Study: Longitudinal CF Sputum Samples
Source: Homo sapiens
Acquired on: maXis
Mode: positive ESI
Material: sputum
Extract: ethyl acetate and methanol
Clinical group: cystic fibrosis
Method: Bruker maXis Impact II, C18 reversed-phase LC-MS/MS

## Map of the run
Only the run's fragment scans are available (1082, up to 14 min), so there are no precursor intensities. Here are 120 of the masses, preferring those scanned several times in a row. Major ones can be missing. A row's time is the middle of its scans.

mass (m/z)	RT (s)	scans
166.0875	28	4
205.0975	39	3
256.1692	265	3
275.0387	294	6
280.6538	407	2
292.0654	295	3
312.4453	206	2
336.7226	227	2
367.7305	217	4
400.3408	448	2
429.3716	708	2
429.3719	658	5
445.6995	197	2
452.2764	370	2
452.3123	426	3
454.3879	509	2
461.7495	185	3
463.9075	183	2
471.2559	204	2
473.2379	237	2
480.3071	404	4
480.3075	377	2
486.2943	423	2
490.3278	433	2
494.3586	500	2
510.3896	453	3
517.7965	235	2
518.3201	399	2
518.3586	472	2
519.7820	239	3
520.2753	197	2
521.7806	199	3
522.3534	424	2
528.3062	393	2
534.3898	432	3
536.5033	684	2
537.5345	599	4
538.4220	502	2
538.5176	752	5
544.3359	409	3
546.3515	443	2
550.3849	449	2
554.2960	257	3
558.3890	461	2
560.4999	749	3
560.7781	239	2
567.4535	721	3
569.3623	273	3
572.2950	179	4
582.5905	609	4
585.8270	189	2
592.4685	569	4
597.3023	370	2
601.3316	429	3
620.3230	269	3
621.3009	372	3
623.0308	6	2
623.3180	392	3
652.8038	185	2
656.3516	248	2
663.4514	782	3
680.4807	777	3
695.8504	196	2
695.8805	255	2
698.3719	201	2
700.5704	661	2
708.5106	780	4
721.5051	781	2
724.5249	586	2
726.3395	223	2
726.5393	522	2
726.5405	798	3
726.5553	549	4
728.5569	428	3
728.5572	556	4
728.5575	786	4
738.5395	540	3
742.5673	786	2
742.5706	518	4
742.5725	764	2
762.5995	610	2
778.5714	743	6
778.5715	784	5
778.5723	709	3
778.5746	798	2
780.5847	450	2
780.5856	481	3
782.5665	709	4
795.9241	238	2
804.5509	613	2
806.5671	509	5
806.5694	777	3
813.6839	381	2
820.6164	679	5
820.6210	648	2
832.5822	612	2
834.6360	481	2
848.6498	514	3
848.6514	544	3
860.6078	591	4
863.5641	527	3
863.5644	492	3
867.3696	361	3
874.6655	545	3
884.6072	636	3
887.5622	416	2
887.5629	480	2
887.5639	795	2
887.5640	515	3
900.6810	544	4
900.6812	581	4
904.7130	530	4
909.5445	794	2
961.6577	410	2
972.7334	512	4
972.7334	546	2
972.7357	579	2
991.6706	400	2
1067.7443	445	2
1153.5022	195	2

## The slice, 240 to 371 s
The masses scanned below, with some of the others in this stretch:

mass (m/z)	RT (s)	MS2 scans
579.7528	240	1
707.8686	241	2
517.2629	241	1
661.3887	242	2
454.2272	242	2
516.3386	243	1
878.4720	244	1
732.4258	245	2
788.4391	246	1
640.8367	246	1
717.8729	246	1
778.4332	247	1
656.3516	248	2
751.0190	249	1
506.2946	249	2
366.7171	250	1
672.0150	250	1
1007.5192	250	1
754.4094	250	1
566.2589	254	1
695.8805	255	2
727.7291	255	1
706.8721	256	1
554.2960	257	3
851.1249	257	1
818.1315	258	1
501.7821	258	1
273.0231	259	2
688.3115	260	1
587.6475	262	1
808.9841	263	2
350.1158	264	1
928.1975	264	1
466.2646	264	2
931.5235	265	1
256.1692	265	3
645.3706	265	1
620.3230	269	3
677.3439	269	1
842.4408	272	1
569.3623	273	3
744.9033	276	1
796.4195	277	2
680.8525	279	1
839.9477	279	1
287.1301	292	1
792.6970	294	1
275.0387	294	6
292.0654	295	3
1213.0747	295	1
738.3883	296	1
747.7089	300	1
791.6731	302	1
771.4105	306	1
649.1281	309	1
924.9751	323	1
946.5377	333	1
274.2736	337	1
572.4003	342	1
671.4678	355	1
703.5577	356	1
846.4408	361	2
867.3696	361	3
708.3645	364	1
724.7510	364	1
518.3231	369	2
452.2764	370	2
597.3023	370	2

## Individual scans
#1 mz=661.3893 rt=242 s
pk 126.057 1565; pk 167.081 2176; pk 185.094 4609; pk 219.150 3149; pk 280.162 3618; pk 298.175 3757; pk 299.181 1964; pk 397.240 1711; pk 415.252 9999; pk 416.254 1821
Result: Likely formula C33H52N6O8 ([M+H]+, ion C33H53N6O8+). A better scan would help confirm this. Estimated probability 0.74.

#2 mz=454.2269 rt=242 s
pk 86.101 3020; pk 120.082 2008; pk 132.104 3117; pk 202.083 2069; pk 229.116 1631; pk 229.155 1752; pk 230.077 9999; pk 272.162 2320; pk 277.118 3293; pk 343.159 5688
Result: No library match. No confident formula. Small ions: 132.104 C6H14NO2+.

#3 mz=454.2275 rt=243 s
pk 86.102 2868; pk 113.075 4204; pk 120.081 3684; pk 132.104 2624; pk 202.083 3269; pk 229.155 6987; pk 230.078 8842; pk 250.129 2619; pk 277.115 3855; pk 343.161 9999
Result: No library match. No confident formula. Small ions: 132.104 C6H14NO2+.

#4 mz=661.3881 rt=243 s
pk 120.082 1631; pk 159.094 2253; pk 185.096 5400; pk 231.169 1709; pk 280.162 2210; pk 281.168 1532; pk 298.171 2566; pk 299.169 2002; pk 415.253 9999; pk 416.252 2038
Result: Likely formula C33H52N6O8 ([M+H]+, ion C33H53N6O8+). A better scan would help confirm this. Estimated probability 0.74.

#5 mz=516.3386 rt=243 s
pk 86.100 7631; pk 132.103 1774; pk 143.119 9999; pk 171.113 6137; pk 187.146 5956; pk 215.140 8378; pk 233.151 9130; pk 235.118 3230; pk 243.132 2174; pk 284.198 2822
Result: Tentative composition C24H46N5O7+. Estimated probability 0.57.

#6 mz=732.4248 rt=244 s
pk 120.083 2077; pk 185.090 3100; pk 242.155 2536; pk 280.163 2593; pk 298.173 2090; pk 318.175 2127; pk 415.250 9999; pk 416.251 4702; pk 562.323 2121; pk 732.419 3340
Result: Likely formula C36H57N7O9 ([M+H]+, ion C36H58N7O9+). A better scan would help confirm this. Estimated probability 0.86.

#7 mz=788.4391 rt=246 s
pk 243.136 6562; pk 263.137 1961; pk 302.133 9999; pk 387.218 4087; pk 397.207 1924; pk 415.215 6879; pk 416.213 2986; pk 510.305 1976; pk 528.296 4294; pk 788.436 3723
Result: Likely formula C35H61N7O13 ([M+H]+, ion C35H62N7O13+). Estimated probability 0.85. Class: Carboxylic acids and derivatives. A better scan would help confirm this.

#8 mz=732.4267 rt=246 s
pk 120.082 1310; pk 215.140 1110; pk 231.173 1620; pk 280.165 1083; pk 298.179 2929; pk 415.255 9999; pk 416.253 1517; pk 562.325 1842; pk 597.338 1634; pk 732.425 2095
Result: Likely formula C36H57N7O9 ([M+H]+, ion C36H58N7O9+). Estimated probability 0.88.

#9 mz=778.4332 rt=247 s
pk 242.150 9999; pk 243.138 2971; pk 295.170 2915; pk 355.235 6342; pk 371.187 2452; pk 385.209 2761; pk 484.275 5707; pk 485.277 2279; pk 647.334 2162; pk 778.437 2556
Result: Likely formula C37H59N7O11 ([M+H]+, ion C37H60N7O11+). Estimated probability 0.89.

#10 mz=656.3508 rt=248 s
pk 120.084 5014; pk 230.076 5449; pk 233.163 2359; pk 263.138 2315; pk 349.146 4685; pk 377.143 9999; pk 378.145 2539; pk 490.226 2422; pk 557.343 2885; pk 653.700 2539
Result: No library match. No confident formula.

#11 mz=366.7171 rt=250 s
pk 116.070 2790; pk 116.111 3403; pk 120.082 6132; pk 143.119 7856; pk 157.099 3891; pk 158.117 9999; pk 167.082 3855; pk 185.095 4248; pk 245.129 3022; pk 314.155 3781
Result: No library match. No confident formula. Small ions: 120.082 C8H10N+, 116.070 C5H10NO2+. Often a marker: 120.082 (phenylalanine immonium); isomers are possible.

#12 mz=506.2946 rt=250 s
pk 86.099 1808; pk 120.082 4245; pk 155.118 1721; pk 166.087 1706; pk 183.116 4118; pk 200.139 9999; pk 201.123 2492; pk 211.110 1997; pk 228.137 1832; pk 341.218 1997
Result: Tentative composition C25H40N5O6+. A better scan would help confirm this. Estimated probability 0.75.

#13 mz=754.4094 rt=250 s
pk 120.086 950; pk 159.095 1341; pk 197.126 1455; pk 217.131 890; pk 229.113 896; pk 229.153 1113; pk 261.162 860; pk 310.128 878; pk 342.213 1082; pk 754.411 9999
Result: Likely formula C36H57N7O9 ([M+Na]+, ion C36H57N7NaO9+). This ion alone may not settle the call. Estimated probability 0.84.

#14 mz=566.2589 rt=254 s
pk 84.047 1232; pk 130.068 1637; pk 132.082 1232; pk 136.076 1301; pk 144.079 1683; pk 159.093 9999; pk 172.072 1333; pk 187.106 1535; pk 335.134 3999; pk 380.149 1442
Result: Tentative composition C27H37N5NaO7+. This ion alone may not settle the call. Estimated probability 0.85.

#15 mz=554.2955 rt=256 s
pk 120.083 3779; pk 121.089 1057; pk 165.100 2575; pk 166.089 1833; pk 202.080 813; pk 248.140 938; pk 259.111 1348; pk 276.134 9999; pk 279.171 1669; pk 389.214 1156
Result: Tentative composition C29H40N5O6+. Estimated probability 0.57.

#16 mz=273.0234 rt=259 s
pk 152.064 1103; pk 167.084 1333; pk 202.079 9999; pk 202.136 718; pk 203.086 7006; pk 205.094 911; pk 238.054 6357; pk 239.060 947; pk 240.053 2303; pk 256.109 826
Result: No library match. Ranked ion formulas (unconfirmed): C16H11Cl2+ 0.09.

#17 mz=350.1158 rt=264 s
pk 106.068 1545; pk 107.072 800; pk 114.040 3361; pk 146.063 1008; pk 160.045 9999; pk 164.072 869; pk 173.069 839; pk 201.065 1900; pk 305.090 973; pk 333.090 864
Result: Fragments: 201.065 C11H9N2O2+, 160.045 C6H10NO2S+, 106.068 C4H12NS+. [M+H]+ of C16H19N3O4S; a weak lead is Ampicillin, CC1(C)SC2C(NC(=O)C(N)c3ccccc3)C(=O)N2C1C(=O)O or something close to it. Estimated probability 0.58. Class: Lactams.

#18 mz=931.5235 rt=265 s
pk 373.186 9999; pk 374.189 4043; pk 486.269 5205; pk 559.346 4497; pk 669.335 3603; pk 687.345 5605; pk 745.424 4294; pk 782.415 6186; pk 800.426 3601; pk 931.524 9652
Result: [M+H]+ of C44H70N10O12; a weak lead is CC(C)CC(NC(=O)C(CC(C)C)NC(=O)C(CO)NC(=O)CNC(=O)CNC(=O)C(CC(C)C)NC(=O)C(Cc1c[nH]c2ccccc12)NC(=O)C(NC(=O)C(N)CO)C(C)C)C(=O)O or something close to it. Estimated probability 0.50. Class: Polypeptides.

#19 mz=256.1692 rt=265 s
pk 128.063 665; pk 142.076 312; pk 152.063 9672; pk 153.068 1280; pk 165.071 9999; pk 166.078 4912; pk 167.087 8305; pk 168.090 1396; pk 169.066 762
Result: Composition C17H22NO+; not identified further. Estimated probability 1.00. Class: Benzene and substituted derivatives.

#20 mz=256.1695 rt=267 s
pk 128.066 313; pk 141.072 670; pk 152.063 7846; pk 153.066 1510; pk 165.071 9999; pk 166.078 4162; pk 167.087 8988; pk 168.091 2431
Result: Composition C17H22NO+; not identified further. Estimated probability 1.00. Class: Benzene and substituted derivatives.

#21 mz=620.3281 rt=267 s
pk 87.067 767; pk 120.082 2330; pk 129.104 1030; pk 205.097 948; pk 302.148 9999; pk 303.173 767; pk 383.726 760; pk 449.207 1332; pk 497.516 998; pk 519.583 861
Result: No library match. Ranked ion formulas (unconfirmed): C30H46N5O9+ 0.10. Small ions: 129.104 C6H13N2O+.

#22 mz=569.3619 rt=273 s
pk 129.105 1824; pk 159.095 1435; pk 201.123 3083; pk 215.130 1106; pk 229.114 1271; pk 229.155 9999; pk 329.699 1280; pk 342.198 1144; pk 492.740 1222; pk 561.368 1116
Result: Tentative composition C27H49N6O7+. A better scan would help confirm this. Estimated probability 0.80.

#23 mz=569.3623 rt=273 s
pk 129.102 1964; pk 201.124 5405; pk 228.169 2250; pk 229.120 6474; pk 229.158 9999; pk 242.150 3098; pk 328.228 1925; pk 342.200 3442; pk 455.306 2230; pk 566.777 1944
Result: Tentative composition C27H49N6O7+. A better scan would help confirm this. Estimated probability 0.78.

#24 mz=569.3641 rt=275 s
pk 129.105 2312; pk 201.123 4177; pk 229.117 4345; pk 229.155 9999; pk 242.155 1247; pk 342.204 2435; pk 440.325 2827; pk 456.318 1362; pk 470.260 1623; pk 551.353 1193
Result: Tentative composition C27H49N6O7+. A better scan would help confirm this. Estimated probability 0.80.

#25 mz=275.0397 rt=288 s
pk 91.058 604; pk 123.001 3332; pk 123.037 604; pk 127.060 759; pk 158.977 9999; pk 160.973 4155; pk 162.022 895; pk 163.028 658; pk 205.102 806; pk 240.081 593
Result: Tentative composition C16H13Cl2+. Estimated probability 0.65.

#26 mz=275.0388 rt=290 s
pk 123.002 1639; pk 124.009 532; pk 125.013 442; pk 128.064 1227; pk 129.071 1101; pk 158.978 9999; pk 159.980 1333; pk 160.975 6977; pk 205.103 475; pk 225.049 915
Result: Tentative composition C16H13Cl2+. Estimated probability 0.65.

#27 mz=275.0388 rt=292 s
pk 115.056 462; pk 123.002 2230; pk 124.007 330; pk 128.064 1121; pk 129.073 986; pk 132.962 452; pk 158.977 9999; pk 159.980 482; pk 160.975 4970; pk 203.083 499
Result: Tentative composition C16H13Cl2+. Estimated probability 0.65.

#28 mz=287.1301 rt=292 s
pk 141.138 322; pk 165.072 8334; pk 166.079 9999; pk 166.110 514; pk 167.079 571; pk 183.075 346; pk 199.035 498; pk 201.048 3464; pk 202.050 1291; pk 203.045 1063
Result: [M+H]+ of C17H19ClN2, probably 1-[(4-Chlorophenyl)phenylmethyl]piperazine, Clc1ccc(C(c2ccccc2)N2CCNCC2)cc1. Estimated probability 0.85. Class: Benzene and substituted derivatives.
Structure candidates for C17H19ClN2 [M+H]+, most likely first:
- 1-[(4-Chlorophenyl)phenylmethyl]piperazine, Clc1ccc(C(c2ccccc2)N2CCNCC2)cc1 (0.85)
- not listed (0.15)

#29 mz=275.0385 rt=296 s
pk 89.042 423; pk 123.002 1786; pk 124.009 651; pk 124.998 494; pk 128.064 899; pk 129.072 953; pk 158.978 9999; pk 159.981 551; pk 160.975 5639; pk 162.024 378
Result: Tentative composition C16H13Cl2+. Estimated probability 0.65.

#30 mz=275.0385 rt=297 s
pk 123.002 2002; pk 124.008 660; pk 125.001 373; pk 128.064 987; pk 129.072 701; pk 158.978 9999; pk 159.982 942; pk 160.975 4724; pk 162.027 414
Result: Tentative composition C16H13Cl2+. Estimated probability 0.65.

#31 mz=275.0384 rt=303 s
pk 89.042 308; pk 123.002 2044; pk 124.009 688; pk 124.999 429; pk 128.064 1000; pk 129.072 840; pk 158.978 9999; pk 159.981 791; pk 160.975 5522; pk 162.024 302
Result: Fragments: 158.978 C7H5Cl2+, 123.002 C7H4Cl+. Tentative composition C16H13Cl2+. Estimated probability 0.65.

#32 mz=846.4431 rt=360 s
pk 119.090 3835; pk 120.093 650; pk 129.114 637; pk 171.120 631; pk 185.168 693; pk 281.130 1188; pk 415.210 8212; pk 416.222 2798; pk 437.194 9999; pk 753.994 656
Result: Tentative composition C48H64NO12+. This ion alone may not settle the call. Estimated probability 0.72.

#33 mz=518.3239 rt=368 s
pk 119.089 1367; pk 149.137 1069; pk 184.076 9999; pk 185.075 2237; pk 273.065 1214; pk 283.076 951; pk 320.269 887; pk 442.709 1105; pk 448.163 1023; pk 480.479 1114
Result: Tentative composition C26H49NO7P+. Estimated probability 0.60. Class: Glycerophospholipids.

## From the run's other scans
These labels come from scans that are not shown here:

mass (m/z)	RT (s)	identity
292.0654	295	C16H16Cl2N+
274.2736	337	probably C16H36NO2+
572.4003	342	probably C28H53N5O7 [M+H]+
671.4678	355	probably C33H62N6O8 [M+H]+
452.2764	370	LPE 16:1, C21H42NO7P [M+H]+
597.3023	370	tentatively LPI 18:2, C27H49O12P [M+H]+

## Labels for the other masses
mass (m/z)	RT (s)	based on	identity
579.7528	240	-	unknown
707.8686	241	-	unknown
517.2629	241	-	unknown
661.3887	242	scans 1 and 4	probably C33H52N6O8 [M+H]+
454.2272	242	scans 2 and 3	unknown
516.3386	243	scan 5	tentatively C24H46N5O7+
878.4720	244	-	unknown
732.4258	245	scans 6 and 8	probably C36H57N7O9 [M+H]+
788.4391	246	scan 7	probably C35H61N7O13 [M+H]+
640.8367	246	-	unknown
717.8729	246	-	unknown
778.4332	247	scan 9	probably C37H59N7O11 [M+H]+
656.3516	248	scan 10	unknown
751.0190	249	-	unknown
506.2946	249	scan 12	tentatively C25H40N5O6+
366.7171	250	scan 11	unknown
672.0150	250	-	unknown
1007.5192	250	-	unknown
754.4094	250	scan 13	probably C36H57N7O9 [M+Na]+
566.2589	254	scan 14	tentatively C27H37N5NaO7+
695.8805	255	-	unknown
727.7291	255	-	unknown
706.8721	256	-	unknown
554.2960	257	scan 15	tentatively C29H40N5O6+
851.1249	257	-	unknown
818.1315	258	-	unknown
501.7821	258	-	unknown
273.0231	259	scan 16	unknown
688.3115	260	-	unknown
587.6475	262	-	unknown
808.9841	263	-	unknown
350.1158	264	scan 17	tentatively Ampicillin or an isomer, C16H19N3O4S [M+H]+
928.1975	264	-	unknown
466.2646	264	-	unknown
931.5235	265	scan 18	tentatively CC(C)CC(NC(=O)C(CC(C)C)NC(=O)C(CO)NC(=O)CNC(=O)CNC(=O)C(CC(C)C)NC(=O)C(Cc1c[nH]c2ccccc12)NC(=O)C(NC(=O)C(N)CO)C(C)C)C(=O)O or an isomer, C44H70N10O12 [M+H]+
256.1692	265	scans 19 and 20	C17H22NO+
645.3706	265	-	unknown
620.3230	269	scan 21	unknown
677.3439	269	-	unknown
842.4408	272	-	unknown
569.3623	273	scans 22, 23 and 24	tentatively C27H49N6O7+
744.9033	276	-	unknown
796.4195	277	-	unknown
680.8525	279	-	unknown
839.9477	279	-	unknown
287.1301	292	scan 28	likely 1-[(4-Chlorophenyl)phenylmethyl]piperazine, C17H19ClN2 [M+H]+
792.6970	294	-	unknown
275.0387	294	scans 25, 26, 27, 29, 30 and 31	tentatively C16H13Cl2+
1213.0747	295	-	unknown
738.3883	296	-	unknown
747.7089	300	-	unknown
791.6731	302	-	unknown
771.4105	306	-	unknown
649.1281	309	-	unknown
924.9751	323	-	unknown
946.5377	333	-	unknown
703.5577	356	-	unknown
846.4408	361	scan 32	tentatively C48H64NO12+
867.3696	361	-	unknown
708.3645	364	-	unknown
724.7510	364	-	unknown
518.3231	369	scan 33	tentatively C26H49NO7P+